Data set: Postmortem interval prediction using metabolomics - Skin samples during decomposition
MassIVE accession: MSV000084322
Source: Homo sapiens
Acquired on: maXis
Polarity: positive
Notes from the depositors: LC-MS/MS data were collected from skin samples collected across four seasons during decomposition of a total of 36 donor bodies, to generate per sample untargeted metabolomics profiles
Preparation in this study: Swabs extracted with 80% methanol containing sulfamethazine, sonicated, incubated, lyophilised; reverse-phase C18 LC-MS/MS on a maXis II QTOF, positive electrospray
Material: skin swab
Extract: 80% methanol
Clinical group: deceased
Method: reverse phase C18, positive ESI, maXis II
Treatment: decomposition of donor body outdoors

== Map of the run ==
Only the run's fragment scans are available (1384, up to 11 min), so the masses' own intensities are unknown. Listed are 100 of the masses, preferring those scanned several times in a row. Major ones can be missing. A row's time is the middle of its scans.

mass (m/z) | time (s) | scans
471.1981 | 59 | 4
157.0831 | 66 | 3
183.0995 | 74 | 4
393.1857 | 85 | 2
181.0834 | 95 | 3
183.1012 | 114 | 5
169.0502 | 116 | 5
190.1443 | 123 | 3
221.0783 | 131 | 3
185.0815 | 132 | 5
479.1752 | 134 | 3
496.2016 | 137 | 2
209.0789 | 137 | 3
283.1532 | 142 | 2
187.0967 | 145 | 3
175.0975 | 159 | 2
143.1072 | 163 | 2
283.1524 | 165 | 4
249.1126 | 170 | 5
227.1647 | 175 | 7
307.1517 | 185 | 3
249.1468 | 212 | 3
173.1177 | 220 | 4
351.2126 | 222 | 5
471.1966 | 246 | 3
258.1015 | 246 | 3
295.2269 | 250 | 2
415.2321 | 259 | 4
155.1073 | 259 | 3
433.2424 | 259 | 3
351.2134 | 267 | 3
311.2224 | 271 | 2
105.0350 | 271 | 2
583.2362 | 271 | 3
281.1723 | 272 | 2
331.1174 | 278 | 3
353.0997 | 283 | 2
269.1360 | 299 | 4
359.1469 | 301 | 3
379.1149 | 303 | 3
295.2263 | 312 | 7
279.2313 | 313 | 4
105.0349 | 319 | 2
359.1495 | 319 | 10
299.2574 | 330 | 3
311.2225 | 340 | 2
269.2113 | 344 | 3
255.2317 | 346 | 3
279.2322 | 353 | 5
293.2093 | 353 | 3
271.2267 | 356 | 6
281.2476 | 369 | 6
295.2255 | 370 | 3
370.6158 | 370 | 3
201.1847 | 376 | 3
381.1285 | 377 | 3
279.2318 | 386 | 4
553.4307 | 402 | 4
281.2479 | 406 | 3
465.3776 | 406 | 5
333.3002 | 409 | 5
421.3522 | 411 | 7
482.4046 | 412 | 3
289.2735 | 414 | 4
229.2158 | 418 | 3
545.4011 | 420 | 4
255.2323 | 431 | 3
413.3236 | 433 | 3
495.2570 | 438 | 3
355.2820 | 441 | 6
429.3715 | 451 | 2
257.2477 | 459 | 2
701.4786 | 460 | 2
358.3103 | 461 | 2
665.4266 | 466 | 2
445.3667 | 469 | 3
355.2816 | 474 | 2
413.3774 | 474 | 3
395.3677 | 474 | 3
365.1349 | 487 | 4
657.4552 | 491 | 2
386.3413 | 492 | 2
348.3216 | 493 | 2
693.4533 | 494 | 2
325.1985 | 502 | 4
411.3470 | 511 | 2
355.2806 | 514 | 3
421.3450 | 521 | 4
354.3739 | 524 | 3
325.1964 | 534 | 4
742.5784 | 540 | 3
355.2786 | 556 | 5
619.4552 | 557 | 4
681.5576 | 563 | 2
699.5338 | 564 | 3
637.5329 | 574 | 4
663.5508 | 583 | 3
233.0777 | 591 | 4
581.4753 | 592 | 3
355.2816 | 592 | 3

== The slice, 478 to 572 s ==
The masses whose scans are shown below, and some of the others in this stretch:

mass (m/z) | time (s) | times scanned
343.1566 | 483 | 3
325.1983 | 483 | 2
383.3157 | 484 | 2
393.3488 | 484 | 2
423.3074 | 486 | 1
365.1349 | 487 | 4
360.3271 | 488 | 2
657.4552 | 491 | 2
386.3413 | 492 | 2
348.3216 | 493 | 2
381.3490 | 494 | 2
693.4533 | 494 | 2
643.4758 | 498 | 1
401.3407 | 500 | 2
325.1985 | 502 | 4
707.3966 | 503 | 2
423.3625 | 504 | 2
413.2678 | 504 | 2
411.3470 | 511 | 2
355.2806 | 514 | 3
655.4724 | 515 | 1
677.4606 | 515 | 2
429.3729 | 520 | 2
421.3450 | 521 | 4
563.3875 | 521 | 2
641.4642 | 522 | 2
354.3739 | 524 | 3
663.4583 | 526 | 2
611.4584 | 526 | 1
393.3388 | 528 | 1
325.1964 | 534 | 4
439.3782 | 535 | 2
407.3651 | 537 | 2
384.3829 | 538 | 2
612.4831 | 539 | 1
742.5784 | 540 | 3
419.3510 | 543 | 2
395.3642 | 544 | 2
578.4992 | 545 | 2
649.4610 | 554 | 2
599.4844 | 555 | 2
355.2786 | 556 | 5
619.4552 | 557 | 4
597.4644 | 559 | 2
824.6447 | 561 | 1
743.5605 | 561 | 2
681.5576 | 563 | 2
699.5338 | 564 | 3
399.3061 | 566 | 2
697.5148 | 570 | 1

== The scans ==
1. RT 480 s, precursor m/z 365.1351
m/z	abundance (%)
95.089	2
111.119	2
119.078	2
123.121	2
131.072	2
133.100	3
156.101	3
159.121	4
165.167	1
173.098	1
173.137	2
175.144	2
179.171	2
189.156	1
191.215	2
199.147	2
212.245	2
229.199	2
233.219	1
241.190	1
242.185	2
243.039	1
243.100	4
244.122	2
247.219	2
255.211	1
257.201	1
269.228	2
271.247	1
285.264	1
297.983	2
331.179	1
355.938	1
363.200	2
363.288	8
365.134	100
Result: Ion formula C20H22NaO5+; adduct and structure open. Another ion of the same compound would help confirm this.

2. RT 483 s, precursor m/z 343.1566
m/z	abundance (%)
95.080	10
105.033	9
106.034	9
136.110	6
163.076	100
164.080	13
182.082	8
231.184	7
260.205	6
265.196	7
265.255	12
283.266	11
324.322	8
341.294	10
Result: [M+H]+ of C20H22O5, probably Di(propylene glycol) dibenzoate, CC(COCC(C)OC(=O)c1ccccc1)OC(=O)c1ccccc1. A better scan would help confirm this.
Ranked candidates for C20H22O5 [M+H]+: Di(propylene glycol) dibenzoate, CC(COCC(C)OC(=O)c1ccccc1)OC(=O)c1ccccc1 (75%); 2-(2-benzoyloxypropoxy)propyl benzoate, CC(COC(=O)c1ccccc1)OCC(C)OC(=O)c1ccccc1 (4%); 3-(3-benzoyloxypropoxy)propyl benzoate, O=C(OCCCOCCCOC(=O)c1ccccc1)c1ccccc1 (3%); other (18%)
Peak formulas, by exact mass: 163.076 C10H11O2+; 105.033 C7H5O+ benzoyl

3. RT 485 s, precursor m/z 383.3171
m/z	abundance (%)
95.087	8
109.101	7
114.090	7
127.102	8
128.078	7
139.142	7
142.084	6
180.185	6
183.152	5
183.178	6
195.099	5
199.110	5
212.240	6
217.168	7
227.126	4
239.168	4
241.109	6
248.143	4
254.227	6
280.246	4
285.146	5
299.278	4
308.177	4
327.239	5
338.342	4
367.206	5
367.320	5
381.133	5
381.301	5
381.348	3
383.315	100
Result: Ion formula probably C23H43O4+. This spectrum alone may not be enough to confirm it.

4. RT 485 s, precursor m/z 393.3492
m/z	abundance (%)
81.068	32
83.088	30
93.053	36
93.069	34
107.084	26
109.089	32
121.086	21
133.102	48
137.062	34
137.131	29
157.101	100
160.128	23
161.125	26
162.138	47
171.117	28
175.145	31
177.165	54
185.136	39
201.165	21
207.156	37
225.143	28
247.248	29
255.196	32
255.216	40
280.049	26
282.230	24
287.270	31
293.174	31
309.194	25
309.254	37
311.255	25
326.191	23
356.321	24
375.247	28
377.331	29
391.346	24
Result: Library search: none. No formula scored well. Small ions: 133.102 C10H13+, 93.053 C3H9O3+.

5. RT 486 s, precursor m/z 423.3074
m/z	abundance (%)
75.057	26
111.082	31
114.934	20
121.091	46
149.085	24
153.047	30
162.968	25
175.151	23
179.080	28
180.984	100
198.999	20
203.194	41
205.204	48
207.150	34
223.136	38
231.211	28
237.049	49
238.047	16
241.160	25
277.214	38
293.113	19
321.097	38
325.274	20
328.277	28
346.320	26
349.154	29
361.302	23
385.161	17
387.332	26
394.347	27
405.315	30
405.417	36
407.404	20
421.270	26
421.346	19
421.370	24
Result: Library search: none. No formula scored well. Mass differences fit HCl to 387.332. Small ions: 111.082 C7H11O+.

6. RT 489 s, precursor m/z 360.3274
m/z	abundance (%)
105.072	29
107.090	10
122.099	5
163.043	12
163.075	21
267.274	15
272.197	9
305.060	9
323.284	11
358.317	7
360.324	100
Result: Ion formula C24H42NO+; adduct and structure open. A better scan would help confirm this.

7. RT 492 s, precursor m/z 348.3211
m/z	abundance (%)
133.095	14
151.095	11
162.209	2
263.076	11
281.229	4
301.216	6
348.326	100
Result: Ion formula C21H43NNaO+; adduct and structure open. Another ion of the same compound would help confirm this.

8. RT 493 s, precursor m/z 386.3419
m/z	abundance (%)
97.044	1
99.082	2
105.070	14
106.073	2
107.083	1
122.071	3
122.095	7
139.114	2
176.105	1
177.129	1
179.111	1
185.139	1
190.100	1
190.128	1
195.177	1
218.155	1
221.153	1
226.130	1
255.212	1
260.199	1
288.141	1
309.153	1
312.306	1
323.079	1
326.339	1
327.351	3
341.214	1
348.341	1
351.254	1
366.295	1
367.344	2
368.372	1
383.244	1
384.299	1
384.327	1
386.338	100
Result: C26H44NO+; most likely C26H43NO as [M+H]+. No structure assigned.
Peak formulas, by exact mass: 386.338 C26H44NO+ precursor; 260.199 C17H26NO+; 255.212 C19H27+; 218.155 C14H20NO+; 177.129 C12H17O+; 122.095 C8H12N+; 105.070 C8H9+

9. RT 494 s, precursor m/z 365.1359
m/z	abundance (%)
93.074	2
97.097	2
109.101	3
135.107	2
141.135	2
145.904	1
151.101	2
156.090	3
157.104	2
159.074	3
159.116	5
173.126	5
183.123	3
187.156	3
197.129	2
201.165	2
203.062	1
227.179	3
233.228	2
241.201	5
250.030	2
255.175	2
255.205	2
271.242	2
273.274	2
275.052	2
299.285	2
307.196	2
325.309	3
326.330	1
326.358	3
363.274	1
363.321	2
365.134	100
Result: Ion formula C20H22NaO5+; adduct and structure open. Another ion of the same compound would help confirm this.

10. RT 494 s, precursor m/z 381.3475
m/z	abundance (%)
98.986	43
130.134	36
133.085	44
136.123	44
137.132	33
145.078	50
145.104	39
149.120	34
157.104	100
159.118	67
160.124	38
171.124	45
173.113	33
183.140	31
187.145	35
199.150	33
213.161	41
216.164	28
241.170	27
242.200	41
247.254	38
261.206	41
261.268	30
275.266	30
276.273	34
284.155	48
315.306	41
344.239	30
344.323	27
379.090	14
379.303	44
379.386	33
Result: Ion formula probably C28H45+. A better scan would help confirm this. Some main peaks are unassigned, so the spectrum may be mixed.

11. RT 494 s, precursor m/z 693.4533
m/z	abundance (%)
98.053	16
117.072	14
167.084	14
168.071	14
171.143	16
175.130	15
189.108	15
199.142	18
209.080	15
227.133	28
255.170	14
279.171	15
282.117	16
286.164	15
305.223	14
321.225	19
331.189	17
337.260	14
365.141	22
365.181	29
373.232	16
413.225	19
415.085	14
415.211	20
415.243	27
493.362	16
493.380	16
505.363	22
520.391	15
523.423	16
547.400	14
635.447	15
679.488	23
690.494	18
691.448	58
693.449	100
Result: Ion formula probably C37H66NaO10+. Another ion of the same compound would help confirm this.

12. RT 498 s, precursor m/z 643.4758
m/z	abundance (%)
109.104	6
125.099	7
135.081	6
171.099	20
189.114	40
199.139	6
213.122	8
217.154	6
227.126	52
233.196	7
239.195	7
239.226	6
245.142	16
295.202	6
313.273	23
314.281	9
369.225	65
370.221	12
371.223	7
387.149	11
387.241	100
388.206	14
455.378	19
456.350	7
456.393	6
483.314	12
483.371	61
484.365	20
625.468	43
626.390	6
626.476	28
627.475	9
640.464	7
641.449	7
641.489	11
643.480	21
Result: Ion formula probably C36H67O9+.
Peak formulas, by exact mass: 643.480 C36H67O9+ precursor; 625.468 C36H65O8+ (loss of H2O); 483.371 C28H51O6+; 455.378 C27H51O5+; 387.241 C20H35O7+; 369.225 C20H33O6+; 313.273 C19H37O3+; 227.126 C12H19O4+; 189.114 C9H17O4+; 135.081 C9H11O+

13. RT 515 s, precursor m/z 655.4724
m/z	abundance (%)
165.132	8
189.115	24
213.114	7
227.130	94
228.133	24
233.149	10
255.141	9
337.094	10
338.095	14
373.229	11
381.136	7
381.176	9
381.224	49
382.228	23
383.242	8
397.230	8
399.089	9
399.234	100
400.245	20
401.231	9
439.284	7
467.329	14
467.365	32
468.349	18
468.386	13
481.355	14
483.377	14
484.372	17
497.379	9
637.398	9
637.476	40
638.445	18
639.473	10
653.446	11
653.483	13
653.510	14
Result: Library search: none. No formula scored well. Mass differences fit NH3 to 638.445.

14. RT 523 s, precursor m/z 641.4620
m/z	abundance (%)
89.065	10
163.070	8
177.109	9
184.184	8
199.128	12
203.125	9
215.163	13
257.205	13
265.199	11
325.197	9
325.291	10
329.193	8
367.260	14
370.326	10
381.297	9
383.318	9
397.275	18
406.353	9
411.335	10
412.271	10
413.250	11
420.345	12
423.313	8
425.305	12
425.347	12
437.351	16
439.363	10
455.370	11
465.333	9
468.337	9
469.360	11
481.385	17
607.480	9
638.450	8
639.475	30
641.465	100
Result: Ion formula probably C34H66NaO9+. Another ion of the same compound would help confirm this.

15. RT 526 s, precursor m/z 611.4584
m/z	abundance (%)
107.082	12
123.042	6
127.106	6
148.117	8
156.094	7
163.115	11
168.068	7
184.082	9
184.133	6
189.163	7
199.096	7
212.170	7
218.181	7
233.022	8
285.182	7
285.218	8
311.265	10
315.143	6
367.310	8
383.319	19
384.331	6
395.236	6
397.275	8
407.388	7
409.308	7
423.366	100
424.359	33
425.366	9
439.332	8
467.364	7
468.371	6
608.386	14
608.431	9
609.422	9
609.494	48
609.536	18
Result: C39H63O5+; most likely C39H62O5 as [M+H]+. No structure assigned. A better scan would help confirm this.
Peak formulas, by exact mass: 425.366 C26H49O4+; 423.366 C30H47O+; 409.308 C28H41O2+; 407.388 C27H51O2+; 397.275 C26H37O3+; 383.319 C23H43O4+; 285.182 C19H25O2+; 199.096 C10H15O4+; 189.163 C14H21+

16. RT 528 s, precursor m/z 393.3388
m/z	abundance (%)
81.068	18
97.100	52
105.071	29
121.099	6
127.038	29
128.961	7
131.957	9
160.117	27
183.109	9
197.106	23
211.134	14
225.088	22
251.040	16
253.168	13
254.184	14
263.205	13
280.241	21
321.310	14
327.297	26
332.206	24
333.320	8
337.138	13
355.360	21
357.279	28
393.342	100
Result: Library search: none. No formula scored well. Mass differences fit C2H4O2 to 333.320. Small ions: 97.100 C7H13+.

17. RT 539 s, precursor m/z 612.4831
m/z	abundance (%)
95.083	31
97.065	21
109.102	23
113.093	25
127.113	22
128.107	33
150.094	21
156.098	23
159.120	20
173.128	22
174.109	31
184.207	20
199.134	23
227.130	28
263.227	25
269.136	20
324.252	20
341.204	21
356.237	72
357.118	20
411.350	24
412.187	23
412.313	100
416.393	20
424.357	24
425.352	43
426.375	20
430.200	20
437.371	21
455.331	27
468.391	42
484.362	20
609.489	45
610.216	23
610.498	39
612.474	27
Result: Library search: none. No formula scored well. Small ions: 109.102 C8H13+.

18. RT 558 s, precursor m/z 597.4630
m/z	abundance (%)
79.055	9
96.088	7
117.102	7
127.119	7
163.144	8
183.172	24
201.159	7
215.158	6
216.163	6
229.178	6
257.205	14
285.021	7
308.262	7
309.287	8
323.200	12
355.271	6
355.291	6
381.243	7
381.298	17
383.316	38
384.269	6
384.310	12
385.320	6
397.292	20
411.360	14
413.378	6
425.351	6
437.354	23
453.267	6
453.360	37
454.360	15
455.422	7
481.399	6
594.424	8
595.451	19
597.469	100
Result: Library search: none. No formula scored well. Small ions: 117.102 C5H13N2O+, 79.055 C6H7+.

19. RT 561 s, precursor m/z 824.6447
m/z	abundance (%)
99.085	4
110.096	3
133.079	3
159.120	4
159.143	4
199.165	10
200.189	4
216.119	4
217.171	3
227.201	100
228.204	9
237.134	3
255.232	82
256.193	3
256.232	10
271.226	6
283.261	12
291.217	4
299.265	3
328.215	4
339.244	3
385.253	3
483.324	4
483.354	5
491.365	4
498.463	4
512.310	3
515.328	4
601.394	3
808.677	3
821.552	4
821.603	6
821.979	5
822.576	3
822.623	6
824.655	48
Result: Ion formula probably C44H90NO12+.
Ranked candidates for C44H86O12 [M+NH4]+: CCCCCCCCCCCCCC(=O)OCCOCCOCCOCCOCCOCCOCCOCCOCCOC(=O)CCCCCCCCCCC (in silico) (22%); other (78%)
Peak formulas, by exact mass: 824.655 C44H90NO12+ precursor; 483.354 C24H51O9+; 283.261 C18H35O2+; 271.226 C16H31O3+; 255.232 C16H31O2+; 227.201 C14H27O2+

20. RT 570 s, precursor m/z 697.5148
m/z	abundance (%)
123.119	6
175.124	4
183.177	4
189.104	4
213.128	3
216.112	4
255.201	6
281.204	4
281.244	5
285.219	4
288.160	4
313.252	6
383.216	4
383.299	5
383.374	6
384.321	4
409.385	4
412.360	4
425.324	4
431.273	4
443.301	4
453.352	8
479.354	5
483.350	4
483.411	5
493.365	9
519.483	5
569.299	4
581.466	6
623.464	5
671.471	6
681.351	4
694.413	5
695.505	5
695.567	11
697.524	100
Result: Ion formula probably C38H74NaO9+. Another ion of the same compound would help confirm this.

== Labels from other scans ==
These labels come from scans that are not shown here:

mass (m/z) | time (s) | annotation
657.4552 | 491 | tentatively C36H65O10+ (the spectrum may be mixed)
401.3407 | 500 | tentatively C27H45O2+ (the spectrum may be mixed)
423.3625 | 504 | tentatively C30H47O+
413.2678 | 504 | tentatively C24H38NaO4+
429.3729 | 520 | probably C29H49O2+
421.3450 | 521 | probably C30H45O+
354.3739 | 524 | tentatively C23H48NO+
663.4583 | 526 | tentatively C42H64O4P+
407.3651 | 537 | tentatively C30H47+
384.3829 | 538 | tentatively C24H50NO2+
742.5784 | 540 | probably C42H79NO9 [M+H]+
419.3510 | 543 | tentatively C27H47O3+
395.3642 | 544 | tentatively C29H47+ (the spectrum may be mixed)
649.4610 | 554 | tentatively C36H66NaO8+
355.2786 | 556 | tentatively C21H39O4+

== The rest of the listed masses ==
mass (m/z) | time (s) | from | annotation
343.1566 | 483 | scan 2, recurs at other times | likely Di(propylene glycol) dibenzoate, C20H22O5 [M+H]+, usually a lab contaminant (perhaps background, or a peak's tail)
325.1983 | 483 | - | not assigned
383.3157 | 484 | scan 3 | tentatively C23H43O4+
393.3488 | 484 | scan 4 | not assigned
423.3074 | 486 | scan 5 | not assigned
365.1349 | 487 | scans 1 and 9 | probably C20H22NaO5+
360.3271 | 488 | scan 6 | probably C24H42NO+
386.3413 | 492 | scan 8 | probably C26H43NO [M+H]+
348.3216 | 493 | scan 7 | probably C21H43NNaO+
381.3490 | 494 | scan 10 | tentatively C28H45+ (the spectrum may be mixed)
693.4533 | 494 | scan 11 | tentatively C37H66NaO10+
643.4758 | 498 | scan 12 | tentatively C36H67O9+
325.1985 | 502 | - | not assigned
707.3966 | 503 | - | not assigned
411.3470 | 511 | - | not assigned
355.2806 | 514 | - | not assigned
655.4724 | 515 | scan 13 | not assigned
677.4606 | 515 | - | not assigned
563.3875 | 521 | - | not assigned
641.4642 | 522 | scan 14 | tentatively C34H66NaO9+
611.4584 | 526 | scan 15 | probably C39H62O5 [M+H]+
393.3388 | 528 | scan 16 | not assigned
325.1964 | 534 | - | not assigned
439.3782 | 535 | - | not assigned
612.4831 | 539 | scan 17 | not assigned
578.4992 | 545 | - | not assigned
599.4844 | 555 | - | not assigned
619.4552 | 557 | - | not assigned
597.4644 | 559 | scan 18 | not assigned
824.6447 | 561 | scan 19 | tentatively C44H90NO12+
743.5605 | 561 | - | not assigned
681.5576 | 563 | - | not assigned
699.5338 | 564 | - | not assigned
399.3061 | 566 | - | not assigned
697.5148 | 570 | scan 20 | tentatively C38H74NaO9+